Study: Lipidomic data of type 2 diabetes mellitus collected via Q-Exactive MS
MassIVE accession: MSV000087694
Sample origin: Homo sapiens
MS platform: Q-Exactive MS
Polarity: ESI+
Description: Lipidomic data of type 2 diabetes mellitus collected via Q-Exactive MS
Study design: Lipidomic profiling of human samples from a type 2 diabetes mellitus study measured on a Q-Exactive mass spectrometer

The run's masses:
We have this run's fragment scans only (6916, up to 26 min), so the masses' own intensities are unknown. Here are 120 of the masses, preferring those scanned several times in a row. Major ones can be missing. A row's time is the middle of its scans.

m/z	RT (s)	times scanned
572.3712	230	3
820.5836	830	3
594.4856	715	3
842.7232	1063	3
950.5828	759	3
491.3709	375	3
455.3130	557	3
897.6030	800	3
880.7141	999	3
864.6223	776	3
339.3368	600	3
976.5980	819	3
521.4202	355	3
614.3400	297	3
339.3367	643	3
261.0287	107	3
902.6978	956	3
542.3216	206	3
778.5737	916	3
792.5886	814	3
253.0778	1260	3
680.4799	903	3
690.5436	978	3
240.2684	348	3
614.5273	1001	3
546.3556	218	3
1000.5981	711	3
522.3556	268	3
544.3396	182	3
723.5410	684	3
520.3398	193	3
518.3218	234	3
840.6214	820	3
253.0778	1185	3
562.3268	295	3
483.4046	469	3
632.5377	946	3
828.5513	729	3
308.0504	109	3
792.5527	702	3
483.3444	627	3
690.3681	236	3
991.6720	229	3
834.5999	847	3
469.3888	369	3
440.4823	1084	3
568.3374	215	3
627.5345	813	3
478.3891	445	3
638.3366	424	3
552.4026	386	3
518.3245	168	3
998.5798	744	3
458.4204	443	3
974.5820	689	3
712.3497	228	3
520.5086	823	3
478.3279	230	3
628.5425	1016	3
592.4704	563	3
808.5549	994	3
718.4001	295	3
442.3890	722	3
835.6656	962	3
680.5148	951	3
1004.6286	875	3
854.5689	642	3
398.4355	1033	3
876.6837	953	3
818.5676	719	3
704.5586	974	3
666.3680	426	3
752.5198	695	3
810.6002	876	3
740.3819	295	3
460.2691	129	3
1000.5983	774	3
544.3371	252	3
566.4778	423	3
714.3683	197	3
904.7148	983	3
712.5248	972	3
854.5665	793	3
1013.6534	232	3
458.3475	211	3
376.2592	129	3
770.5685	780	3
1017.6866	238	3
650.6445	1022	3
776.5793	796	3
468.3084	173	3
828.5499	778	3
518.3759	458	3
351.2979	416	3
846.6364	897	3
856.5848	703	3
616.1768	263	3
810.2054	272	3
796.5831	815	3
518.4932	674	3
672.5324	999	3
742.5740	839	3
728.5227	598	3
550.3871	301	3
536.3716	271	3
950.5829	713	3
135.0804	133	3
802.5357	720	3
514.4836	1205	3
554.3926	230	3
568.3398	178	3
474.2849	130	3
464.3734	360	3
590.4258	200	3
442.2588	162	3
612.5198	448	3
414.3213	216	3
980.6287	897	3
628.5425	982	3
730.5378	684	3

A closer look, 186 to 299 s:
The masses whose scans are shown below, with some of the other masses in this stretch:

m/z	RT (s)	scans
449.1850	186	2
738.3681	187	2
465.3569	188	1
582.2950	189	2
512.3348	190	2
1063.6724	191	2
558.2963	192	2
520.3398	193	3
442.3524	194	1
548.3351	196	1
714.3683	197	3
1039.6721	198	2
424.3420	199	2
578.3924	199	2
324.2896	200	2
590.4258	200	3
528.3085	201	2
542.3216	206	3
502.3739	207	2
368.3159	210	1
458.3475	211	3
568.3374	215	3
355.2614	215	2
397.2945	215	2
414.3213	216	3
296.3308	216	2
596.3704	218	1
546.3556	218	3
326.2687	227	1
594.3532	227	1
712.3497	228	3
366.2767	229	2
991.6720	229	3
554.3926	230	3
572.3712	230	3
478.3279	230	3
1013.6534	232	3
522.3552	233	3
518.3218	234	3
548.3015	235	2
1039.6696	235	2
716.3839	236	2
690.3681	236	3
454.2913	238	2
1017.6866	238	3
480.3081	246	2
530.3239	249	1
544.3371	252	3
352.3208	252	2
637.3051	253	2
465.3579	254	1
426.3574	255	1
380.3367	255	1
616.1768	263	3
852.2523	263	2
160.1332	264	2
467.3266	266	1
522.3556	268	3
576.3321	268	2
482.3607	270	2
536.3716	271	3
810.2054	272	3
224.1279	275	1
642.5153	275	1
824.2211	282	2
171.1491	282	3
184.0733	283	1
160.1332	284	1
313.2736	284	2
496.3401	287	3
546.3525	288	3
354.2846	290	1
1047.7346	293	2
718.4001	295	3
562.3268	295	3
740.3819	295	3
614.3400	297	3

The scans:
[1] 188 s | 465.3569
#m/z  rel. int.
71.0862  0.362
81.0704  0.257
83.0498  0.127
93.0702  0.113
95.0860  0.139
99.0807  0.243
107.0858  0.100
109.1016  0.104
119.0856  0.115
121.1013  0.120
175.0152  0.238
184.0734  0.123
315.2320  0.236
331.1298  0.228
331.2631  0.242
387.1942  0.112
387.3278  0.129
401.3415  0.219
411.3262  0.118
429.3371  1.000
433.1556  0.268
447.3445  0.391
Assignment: The ion is C28H49O5+. Estimated probability 0.92.
Peaks:
  m/z 71.0862 C5H11+
  m/z 81.0704 C6H9+
  m/z 83.0498 C5H7O+
  m/z 93.0702 C7H9+
  m/z 95.0860 C7H11+
  m/z 99.0807 C6H11O+
  m/z 107.0858 C8H11+
  m/z 109.1016 C8H13+
  m/z 119.0856 C9H11+
  m/z 121.1013 C9H13+
  m/z 331.2631 C22H35O2+
  m/z 387.3278 C26H43O2+
  m/z 401.3415 C27H45O2+
  m/z 411.3262 C28H43O2+
  m/z 429.3371 C28H45O3+

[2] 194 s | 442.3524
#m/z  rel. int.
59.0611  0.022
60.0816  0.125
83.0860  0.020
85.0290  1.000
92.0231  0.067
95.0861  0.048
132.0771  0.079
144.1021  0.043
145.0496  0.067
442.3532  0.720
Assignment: Fragments are those of a acylcarnitine. Mass fits CAR 18:1;O, C25H47NO5, as [M+H]+.
Peaks:
  m/z 60.0816 C3H10N+
  m/z 85.0290 C4H5O2+
  m/z 95.0861 C7H11+
  m/z 144.1021 C7H14NO2+
  m/z 145.0496 C6H9O4+
  m/z 442.3532 C25H48NO5+ precursor

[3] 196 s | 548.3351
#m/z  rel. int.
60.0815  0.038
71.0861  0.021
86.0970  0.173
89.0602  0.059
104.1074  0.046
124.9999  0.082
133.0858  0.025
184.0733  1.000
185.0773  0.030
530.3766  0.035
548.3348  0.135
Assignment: The ion is C27H51NO8P+. Estimated probability 0.94.
Peaks:
  m/z 86.0970 C5H12N+
  m/z 104.1074 C5H14NO+
  m/z 124.9999 C2H6O4P+
  m/z 184.0733 C5H15NO4P+
  m/z 548.3348 C27H51NO8P+ precursor

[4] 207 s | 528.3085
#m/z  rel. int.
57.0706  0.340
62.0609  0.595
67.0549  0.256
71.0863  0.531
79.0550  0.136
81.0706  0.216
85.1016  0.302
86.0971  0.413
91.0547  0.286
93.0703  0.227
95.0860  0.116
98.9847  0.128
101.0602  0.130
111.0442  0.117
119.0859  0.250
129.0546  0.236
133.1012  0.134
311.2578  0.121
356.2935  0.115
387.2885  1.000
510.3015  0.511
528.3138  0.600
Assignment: Formula only (level 4): ion C27H47NO7P+; adduct uncertain.
Peaks:
  m/z 57.0706 C4H9+
  m/z 62.0609 C2H8NO+
  m/z 67.0549 C5H7+
  m/z 71.0863 C5H11+
  m/z 79.0550 C6H7+
  m/z 81.0706 C6H9+
  m/z 85.1016 C6H13+
  m/z 86.0971 C5H12N+
  m/z 91.0547 C7H7+
  m/z 93.0703 C7H9+
  m/z 95.0860 C7H11+
  m/z 98.9847 H4O4P+
  m/z 101.0602 C5H9O2+
  m/z 111.0442 C6H7O2+
  m/z 119.0859 C9H11+
  m/z 129.0546 C6H9O3+
  m/z 133.1012 C10H13+
  m/z 528.3138 C27H47NO7P+ precursor

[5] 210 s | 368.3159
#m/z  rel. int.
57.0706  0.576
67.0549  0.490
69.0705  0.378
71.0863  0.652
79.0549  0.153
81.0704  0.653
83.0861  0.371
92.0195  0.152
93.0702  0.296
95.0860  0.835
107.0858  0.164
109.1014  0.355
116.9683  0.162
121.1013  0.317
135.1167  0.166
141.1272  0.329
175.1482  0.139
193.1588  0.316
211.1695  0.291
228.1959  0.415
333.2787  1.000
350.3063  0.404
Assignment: The ion is C22H42NO3+. Possibly formed in the source. Estimated probability 1.00.
Peaks:
  m/z 57.0706 C4H9+
  m/z 67.0549 C5H7+
  m/z 69.0705 C5H9+
  m/z 71.0863 C5H11+
  m/z 79.0549 C6H7+
  m/z 81.0704 C6H9+
  m/z 83.0861 C6H11+
  m/z 93.0702 C7H9+
  m/z 95.0860 C7H11+
  m/z 107.0858 C8H11+
  m/z 109.1014 C8H13+
  m/z 121.1013 C9H13+
  m/z 135.1167 C10H15+
  m/z 141.1272 C9H17O+
  m/z 175.1482 C13H19+
  m/z 193.1588 C13H21O+
  m/z 211.1695 C13H23O2+
  m/z 228.1959 C13H26NO2+
  m/z 333.2787 C22H37O2+
  m/z 350.3063 C22H40NO2+

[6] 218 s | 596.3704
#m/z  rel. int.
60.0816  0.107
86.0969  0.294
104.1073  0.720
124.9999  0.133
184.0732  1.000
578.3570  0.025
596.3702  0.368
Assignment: lysophosphatidylcholine; LPC 24:6; C32H54NO7P; [M+H]+.
Peaks:
  m/z 60.0816 C3H10N+
  m/z 86.0969 C5H12N+
  m/z 104.1073 C5H14NO+
  m/z 124.9999 C2H6O4P+
  m/z 184.0732 C5H15NO4P+
  m/z 596.3702 C32H55NO7P+ precursor

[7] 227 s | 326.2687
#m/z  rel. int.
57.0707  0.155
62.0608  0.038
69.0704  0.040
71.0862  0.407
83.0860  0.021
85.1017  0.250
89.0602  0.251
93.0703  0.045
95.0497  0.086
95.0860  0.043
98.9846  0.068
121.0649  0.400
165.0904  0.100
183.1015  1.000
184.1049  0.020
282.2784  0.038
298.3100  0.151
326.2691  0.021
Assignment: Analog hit: MG 18:3 | [M+NH4]+ | delta -44.0262 | -C2H4O. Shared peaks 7, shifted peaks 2. Ion C19H36NO3+, neutral C19H32O3. The scaffold is a hypothesis.
Peaks:
  m/z 57.0707 C4H9+
  m/z 71.0862 C5H11+
  m/z 85.1017 C6H13+
  m/z 93.0703 C7H9+
  m/z 95.0497 C6H7O+
  m/z 121.0649 C8H9O+
  m/z 183.1015 C10H15O3+
  m/z 326.2691 C19H36NO3+ precursor

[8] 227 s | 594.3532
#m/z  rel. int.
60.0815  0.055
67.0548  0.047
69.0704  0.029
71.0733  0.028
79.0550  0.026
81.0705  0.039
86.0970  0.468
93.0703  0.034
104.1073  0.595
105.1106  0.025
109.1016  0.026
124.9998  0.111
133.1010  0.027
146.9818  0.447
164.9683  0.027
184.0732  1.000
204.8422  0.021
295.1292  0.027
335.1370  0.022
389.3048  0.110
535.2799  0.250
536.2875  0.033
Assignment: The ion is C30H54NNaO7P+. Estimated probability 0.99. Class: Glycerophospholipids.
Peaks:
  m/z 60.0815 C3H10N+
  m/z 67.0548 C5H7+
  m/z 86.0970 C5H12N+
  m/z 104.1073 C5H14NO+
  m/z 146.9818 C2H5NaO4P+
  m/z 389.3048 C23H42NaO3+
  m/z 535.2799 C27H45NaO7P+

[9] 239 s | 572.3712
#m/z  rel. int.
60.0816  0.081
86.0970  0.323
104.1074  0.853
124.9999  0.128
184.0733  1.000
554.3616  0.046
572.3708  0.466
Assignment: lysophosphatidylcholine; LPC 22:4; C30H54NO7P; [M+H]+.
Peaks:
  m/z 60.0816 C3H10N+
  m/z 86.0970 C5H12N+
  m/z 104.1074 C5H14NO+
  m/z 124.9999 C2H6O4P+
  m/z 184.0733 C5H15NO4P+
  m/z 554.3616 C30H53NO6P+
  m/z 572.3708 C30H55NO7P+ precursor

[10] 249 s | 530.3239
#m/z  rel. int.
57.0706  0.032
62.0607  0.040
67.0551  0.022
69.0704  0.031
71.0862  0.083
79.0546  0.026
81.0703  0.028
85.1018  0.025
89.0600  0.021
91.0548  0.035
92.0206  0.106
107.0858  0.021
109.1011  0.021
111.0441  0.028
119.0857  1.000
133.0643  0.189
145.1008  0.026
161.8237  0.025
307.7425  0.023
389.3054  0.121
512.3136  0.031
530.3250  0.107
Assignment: The ion is C27H49NO7P+. Estimated probability 0.98. Class: Glycerophospholipids.
Peaks:
  m/z 62.0607 C2H8NO+
  m/z 71.0862 C5H11+
  m/z 119.0857 C9H11+
  m/z 133.0643 C9H9O+
  m/z 389.3054 C25H41O3+
  m/z 530.3250 C27H49NO7P+ precursor

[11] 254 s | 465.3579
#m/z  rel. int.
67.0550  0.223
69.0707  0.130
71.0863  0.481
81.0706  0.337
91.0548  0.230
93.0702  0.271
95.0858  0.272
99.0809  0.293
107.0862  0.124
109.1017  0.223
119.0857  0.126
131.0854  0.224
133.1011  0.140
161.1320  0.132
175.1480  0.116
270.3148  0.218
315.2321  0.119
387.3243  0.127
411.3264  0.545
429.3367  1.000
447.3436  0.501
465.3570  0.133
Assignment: The ion is C28H49O5+. Estimated probability 0.92.
Peaks:
  m/z 67.0550 C5H7+
  m/z 69.0707 C5H9+
  m/z 71.0863 C5H11+
  m/z 81.0706 C6H9+
  m/z 91.0548 C7H7+
  m/z 93.0702 C7H9+
  m/z 95.0858 C7H11+
  m/z 99.0809 C6H11O+
  m/z 107.0862 C8H11+
  m/z 109.1017 C8H13+
  m/z 119.0857 C9H11+
  m/z 131.0854 C10H11+
  m/z 133.1011 C10H13+
  m/z 161.1320 C12H17+
  m/z 175.1480 C13H19+
  m/z 411.3264 C28H43O2+
  m/z 429.3367 C28H45O3+
  m/z 465.3570 C28H49O5+ precursor

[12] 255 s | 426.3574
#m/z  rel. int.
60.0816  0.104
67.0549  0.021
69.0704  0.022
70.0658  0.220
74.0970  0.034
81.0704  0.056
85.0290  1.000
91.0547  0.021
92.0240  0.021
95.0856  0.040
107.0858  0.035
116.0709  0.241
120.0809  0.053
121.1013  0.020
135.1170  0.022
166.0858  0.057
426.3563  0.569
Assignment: [M+H]+ of C25H47NO4. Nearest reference: CAR 18:1; the fit is partial. Compound class: acylcarnitine.
Peaks:
  m/z 60.0816 C3H10N+
  m/z 69.0704 C5H9+
  m/z 81.0704 C6H9+
  m/z 85.0290 C4H5O2+
  m/z 95.0856 C7H11+
  m/z 121.1013 C9H13+
  m/z 426.3563 C25H48NO4+ precursor

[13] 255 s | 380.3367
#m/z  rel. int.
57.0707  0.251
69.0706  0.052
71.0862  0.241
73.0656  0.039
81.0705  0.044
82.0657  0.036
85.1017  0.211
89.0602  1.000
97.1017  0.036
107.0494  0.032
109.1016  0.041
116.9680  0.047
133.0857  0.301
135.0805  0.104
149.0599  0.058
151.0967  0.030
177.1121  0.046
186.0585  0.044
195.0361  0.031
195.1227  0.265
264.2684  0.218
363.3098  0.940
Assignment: The ion is C20H46NO5+. Estimated probability 1.00. Class: Organooxygen compounds.
Peaks:
  m/z 57.0707 C4H9+
  m/z 69.0706 C5H9+
  m/z 71.0862 C5H11+
  m/z 81.0705 C6H9+
  m/z 85.1017 C6H13+
  m/z 109.1016 C8H13+
  m/z 135.0805 C9H11O+
  m/z 195.1227 C8H19O5+
  m/z 264.2684 C18H34N+

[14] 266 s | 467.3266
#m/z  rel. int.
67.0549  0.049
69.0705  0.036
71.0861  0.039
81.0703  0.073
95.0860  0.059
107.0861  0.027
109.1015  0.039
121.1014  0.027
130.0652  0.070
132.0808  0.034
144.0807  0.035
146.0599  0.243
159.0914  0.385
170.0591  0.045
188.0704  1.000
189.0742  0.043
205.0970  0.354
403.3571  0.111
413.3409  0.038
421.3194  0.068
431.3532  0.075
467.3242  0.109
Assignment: Likely formula C29H42N2O3 ([M+H]+, ion C29H43N2O3+). Estimated probability 0.96. Class: Carboxylic acids and derivatives.
Peaks:
  m/z 67.0549 C5H7+
  m/z 81.0703 C6H9+
  m/z 95.0860 C7H11+
  m/z 130.0652 C9H8N+
  m/z 146.0599 C9H8NO+
  m/z 159.0914 C10H11N2+
  m/z 188.0704 C11H10NO2+
  m/z 205.0970 C11H13N2O2+
  m/z 467.3242 C29H43N2O3+ precursor

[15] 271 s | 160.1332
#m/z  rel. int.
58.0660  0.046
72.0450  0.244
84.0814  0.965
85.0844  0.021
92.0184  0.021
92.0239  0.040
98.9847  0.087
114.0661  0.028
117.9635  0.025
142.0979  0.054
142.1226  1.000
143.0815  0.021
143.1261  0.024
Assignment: The ion is C8H18NO2+. Estimated probability 1.00.
Peaks:
  m/z 58.0660 C3H8N+
  m/z 72.0450 C3H6NO+
  m/z 84.0814 C5H10N+
  m/z 142.1226 C8H16NO+

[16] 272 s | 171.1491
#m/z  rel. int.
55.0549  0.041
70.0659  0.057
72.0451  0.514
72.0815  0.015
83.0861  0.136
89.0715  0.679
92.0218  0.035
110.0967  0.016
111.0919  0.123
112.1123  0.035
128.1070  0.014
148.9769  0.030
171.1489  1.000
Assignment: Likely formula C9H18N2O ([M+H]+, ion C9H19N2O+). Estimated probability 0.92.
Ranked candidates for C9H18N2O [M+H]+:
  3-Cyclohexyl-1,1-dimethylurea, CN(C)C(=O)NC1CCCCC1 (28%)
  not listed (72%)
Peaks:
  m/z 55.0549 C4H7+
  m/z 70.0659 C4H8N+
  m/z 72.0451 C3H6NO+
  m/z 83.0861 C6H11+
  m/z 89.0715 C3H9N2O+
  m/z 111.0919 C6H11N2+
  m/z 112.1123 C7H14N+
  m/z 171.1489 C9H19N2O+ precursor

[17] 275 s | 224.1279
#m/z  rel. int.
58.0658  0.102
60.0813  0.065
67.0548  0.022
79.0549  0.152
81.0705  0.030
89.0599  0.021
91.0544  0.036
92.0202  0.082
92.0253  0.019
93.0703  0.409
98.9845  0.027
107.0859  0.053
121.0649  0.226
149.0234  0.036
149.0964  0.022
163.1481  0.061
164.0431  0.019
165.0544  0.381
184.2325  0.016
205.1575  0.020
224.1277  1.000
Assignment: The ion is C12H18NO3+. Estimated probability 1.00.
Ranked candidates for C12H18NO3 [M]+:
  tyrosine betaine, C[N+](C)(C)C(Cc1ccc(O)cc1)C(=O)O (10%)
  C[N+](C)(C)CC(OC(=O)O)c1ccccc1 (in silico) (5%)
  not listed (85%)
Peaks:
  m/z 58.0658 C3H8N+
  m/z 60.0813 C3H10N+
  m/z 67.0548 C5H7+
  m/z 79.0549 C6H7+
  m/z 81.0705 C6H9+
  m/z 91.0544 C7H7+
  m/z 93.0703 C7H9+
  m/z 107.0859 C8H11+
  m/z 121.0649 C8H9O+
  m/z 149.0964 C10H13O+
  m/z 165.0544 C9H9O3+
  m/z 224.1277 C12H18NO3+ precursor

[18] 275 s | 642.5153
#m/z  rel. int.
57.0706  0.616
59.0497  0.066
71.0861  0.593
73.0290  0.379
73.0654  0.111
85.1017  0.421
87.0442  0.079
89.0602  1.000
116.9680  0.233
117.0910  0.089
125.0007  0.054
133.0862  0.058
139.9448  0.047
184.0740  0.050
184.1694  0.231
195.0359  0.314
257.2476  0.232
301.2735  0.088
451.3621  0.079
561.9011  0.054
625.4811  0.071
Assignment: The ion is C33H72NO10+. Estimated probability 0.99. Class: Organooxygen compounds.
Peaks:
  m/z 57.0706 C4H9+
  m/z 59.0497 C3H7O+
  m/z 71.0861 C5H11+
  m/z 73.0290 C3H5O2+
  m/z 73.0654 C4H9O+
  m/z 85.1017 C6H13+
  m/z 87.0442 C4H7O2+
  m/z 89.0602 C4H9O2+
  m/z 117.0910 C6H13O2+
  m/z 133.0862 C6H13O3+
  m/z 184.1694 C11H22NO+
  m/z 257.2476 C16H33O2+

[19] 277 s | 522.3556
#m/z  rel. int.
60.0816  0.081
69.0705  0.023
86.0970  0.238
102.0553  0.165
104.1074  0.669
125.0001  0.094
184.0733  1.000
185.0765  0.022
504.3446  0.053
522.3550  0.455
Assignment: [M+H]+ of LPC 18:1, C26H52NO7P (rule-based lipid annotation).
Peaks:
  m/z 60.0816 C3H10N+
  m/z 86.0970 C5H12N+
  m/z 102.0553 C4H8NO2+
  m/z 104.1074 C5H14NO+
  m/z 125.0001 C2H6O4P+
  m/z 184.0733 C5H15NO4P+
  m/z 522.3550 C26H53NO7P+ precursor

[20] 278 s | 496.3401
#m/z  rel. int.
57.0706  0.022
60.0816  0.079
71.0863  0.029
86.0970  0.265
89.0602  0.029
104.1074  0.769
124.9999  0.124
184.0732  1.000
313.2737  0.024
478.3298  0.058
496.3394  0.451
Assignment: lysophosphatidylcholine; LPC 16:0; C24H50NO7P; [M+H]+.
Peaks:
  m/z 60.0816 C3H10N+
  m/z 86.0970 C5H12N+
  m/z 104.1074 C5H14NO+
  m/z 124.9999 C2H6O4P+
  m/z 184.0732 C5H15NO4P+
  m/z 478.3298 C24H49NO6P+
  m/z 496.3394 C24H51NO7P+ precursor

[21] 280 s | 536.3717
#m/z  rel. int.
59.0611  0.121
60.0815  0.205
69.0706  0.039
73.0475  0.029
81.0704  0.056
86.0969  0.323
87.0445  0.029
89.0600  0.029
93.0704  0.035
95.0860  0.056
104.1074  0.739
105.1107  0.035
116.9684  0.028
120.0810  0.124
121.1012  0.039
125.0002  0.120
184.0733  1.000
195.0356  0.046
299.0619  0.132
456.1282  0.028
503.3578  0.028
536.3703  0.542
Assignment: LPC 19:1, C27H54NO7P, [M+H]+; lysophosphatidylcholine by its class-specific fragments.
Peaks:
  m/z 60.0815 C3H10N+
  m/z 81.0704 C6H9+
  m/z 86.0969 C5H12N+
  m/z 95.0860 C7H11+
  m/z 104.1074 C5H14NO+
  m/z 120.0810 C8H10N+
  m/z 125.0002 C2H6O4P+
  m/z 184.0733 C5H15NO4P+
  m/z 536.3703 C27H55NO7P+ precursor

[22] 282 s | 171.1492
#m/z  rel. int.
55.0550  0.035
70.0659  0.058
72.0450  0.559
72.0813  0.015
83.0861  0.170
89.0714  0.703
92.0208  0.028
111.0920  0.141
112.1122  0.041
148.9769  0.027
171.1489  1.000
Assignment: Likely formula C9H18N2O ([M+H]+, ion C9H19N2O+). Estimated probability 0.92.
Ranked candidates for C9H18N2O [M+H]+:
  3-Cyclohexyl-1,1-dimethylurea, CN(C)C(=O)NC1CCCCC1 (28%)
  not listed (72%)
Peaks:
  m/z 55.0550 C4H7+
  m/z 70.0659 C4H8N+
  m/z 72.0450 C3H6NO+
  m/z 83.0861 C6H11+
  m/z 89.0714 C3H9N2O+
  m/z 111.0920 C6H11N2+
  m/z 112.1122 C7H14N+
  m/z 171.1489 C9H19N2O+ precursor

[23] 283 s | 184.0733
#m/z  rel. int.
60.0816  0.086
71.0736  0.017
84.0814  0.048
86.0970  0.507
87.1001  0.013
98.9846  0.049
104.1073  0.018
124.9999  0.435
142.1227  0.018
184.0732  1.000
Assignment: The ion is C5H15NO4P+. Possibly formed in the source. Estimated probability 1.00.
Peaks:
  m/z 60.0816 C3H10N+
  m/z 84.0814 C5H10N+
  m/z 86.0970 C5H12N+
  m/z 98.9846 H4O4P+
  m/z 124.9999 C2H6O4P+
  m/z 184.0732 C5H15NO4P+ precursor

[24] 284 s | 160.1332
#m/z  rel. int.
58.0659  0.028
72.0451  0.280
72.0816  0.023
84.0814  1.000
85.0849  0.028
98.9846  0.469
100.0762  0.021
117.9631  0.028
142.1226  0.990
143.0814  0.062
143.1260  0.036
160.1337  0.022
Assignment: The ion is C8H18NO2+. Estimated probability 1.00.
Peaks:
  m/z 72.0451 C3H6NO+
  m/z 84.0814 C5H10N+
  m/z 142.1226 C8H16NO+
  m/z 160.1337 C8H18NO2+ precursor

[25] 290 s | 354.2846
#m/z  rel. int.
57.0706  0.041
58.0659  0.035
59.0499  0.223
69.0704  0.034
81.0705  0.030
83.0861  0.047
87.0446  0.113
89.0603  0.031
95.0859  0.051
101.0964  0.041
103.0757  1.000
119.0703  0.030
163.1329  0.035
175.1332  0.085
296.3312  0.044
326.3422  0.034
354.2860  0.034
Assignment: Likely formula C17H36O6 ([M+NH4]+, ion C17H40NO6+). Estimated probability 0.93. Class: Organooxygen compounds.
Ranked candidates for C17H36O6 [M+NH4]+:
  CCCCOCCOCCOCOCCOCCOCCCC (42%)
  not listed (58%)
Peaks:
  m/z 57.0706 C4H9+
  m/z 59.0499 C3H7O+
  m/z 83.0861 C6H11+
  m/z 87.0446 C4H7O2+
  m/z 95.0859 C7H11+
  m/z 101.0964 C6H13O+
  m/z 103.0757 C5H11O2+
  m/z 175.1332 C9H19O3+
  m/z 354.2860 C17H40NO6+ precursor

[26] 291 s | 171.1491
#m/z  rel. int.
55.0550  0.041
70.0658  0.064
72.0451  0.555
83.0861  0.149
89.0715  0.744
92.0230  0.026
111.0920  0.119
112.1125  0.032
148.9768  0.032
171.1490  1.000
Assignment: Likely formula C9H18N2O ([M+H]+, ion C9H19N2O+). Estimated probability 0.92.
Ranked candidates for C9H18N2O [M+H]+:
  3-Cyclohexyl-1,1-dimethylurea, CN(C)C(=O)NC1CCCCC1 (28%)
  not listed (72%)
Peaks:
  m/z 55.0550 C4H7+
  m/z 70.0658 C4H8N+
  m/z 72.0451 C3H6NO+
  m/z 83.0861 C6H11+
  m/z 89.0715 C3H9N2O+
  m/z 111.0920 C6H11N2+
  m/z 112.1125 C7H14N+
  m/z 171.1490 C9H19N2O+ precursor

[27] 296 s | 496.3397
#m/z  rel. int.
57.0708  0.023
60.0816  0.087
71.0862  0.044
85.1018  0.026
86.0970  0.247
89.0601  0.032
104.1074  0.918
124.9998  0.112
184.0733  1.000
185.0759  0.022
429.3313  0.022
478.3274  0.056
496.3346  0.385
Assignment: Lipid: LPC 16:0 (C24H50NO7P, [M+H]+).
Peaks:
  m/z 60.0816 C3H10N+
  m/z 71.0862 C5H11+
  m/z 86.0970 C5H12N+
  m/z 104.1074 C5H14NO+
  m/z 124.9998 C2H6O4P+
  m/z 184.0733 C5H15NO4P+

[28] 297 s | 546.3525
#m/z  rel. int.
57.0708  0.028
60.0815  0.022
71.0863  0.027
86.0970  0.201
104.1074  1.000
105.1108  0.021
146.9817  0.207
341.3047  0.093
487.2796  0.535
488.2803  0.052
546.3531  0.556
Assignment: The ion is C26H54NNaO7P+. Estimated probability 1.00. Class: Glycerophospholipids.
Peaks:
  m/z 86.0970 C5H12N+
  m/z 104.1074 C5H14NO+
  m/z 146.9817 C2H5NaO4P+
  m/z 487.2796 C23H45NaO7P+
  m/z 546.3531 C26H54NNaO7P+ precursor

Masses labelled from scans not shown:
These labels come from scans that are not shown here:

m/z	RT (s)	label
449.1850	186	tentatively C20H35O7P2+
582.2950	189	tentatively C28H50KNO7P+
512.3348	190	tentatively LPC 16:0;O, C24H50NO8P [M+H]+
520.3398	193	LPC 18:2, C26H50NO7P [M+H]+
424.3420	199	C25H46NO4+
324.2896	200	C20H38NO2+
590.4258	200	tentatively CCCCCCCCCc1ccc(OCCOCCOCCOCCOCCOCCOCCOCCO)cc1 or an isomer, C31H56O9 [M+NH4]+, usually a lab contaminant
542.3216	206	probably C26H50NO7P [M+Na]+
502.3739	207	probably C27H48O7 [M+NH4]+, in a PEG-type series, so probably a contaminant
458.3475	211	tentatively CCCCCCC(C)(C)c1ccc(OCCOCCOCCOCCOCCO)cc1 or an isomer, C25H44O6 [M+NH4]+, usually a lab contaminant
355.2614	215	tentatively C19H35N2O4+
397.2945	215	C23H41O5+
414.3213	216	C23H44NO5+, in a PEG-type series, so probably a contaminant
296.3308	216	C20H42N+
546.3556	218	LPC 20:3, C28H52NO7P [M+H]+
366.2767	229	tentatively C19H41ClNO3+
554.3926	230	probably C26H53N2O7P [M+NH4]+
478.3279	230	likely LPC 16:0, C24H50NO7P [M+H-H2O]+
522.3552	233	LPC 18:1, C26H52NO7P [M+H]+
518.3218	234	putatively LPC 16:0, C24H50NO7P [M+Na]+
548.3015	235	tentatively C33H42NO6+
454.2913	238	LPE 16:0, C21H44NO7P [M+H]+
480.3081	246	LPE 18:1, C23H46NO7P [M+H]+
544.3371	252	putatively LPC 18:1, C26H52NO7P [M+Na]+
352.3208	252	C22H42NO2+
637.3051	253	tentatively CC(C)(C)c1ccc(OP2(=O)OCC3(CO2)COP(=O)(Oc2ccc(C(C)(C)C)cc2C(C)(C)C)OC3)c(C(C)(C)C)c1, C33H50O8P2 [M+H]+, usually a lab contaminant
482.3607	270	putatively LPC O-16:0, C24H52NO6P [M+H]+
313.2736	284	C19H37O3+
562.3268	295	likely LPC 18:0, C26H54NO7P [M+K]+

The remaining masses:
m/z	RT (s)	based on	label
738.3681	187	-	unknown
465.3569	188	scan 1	C28H49O5+
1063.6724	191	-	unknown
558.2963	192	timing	probably [M+K]+ of the molecule that gives 520.3398 (LPC 18:2)
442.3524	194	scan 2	CAR 18:1;O, C25H47NO5 [M+H]+
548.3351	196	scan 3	C27H51NO8P+
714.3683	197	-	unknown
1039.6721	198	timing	probably [2M+H]+ of the molecule that gives 520.3398 (LPC 18:2)
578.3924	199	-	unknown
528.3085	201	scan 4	C27H47NO7P+
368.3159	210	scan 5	C22H42NO3+
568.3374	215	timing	probably [M+Na]+ of the molecule that gives 546.3556 (LPC 20:3)
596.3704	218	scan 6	LPC 24:6, C32H54NO7P [M+H]+
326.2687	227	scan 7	probably C19H32O3 [M+NH4]+
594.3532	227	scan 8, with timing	probably [M+Na]+ of the molecule that gives 572.3712 (LPC 22:4)
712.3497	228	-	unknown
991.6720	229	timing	probably [2M+H]+ of the molecule that gives 518.3218 (putatively LPC 16:0)
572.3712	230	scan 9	LPC 22:4, C30H54NO7P [M+H]+
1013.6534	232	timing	probably [2M+Na]+ of the molecule that gives 518.3218 (putatively LPC 16:0)
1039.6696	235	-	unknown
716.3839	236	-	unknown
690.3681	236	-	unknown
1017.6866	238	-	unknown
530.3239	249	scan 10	C27H49NO7P+
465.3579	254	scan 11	C28H49O5+
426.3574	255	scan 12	tentatively CAR 18:1 or an isomer, C25H47NO4 [M+H]+
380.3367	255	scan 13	C20H46NO5+
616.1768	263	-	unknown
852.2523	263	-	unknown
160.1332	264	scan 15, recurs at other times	C8H18NO2+ (perhaps background, or a peak's tail)
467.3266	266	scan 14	probably C29H42N2O3 [M+H]+
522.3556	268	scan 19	LPC 18:1, C26H52NO7P [M+H]+
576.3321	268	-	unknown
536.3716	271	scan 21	LPC 19:1, C27H54NO7P [M+H]+
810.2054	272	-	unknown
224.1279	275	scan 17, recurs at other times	C12H18NO3+ (perhaps background, or a peak's tail)
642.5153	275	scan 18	C33H72NO10+
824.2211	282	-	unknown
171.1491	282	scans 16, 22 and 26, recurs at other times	probably C9H18N2O [M+H]+ (perhaps background, or a peak's tail)
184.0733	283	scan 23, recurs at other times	C5H15NO4P+ (perhaps background, or a peak's tail)
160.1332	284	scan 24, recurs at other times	C8H18NO2+ (perhaps background, or a peak's tail)
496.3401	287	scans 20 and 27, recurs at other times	LPC 16:0, C24H50NO7P [M+H]+ (perhaps background, or a peak's tail)
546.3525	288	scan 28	C26H54NNaO7P+
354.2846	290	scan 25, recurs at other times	probably C17H36O6 [M+NH4]+ (perhaps background, or a peak's tail)
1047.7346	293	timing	probably [2M+H]+ of the molecule that gives 562.3268 (likely LPC 18:0)
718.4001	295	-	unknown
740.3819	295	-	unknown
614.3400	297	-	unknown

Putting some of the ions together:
- At 193 s, 3 masses probably come from one molecule, LPC 18:2 (C26H50NO7P): 520.3398 [M+H]+, 558.2963 [M+K]+ and 1039.6721 [2M+H]+.
- At 218 s, 2 masses probably come from one molecule, LPC 20:3 (C28H52NO7P): 546.3556 [M+H]+ and 568.3374 [M+Na]+.
- At 230 s, 2 masses probably come from one molecule, LPC 22:4 (C30H54NO7P): 572.3712 [M+H]+ and 594.3532 [M+Na]+.
- At 234 s, 3 masses probably come from one molecule, putatively LPC 16:0 (C24H50NO7P): 518.3218 [M+Na]+, 991.6720 [2M+H]+ and 1013.6534 [2M+Na]+.
- At 295 s, 2 masses probably come from one molecule, likely LPC 18:0 (C26H54NO7P): 562.3268 [M+K]+ and 1047.7346 [2M+H]+.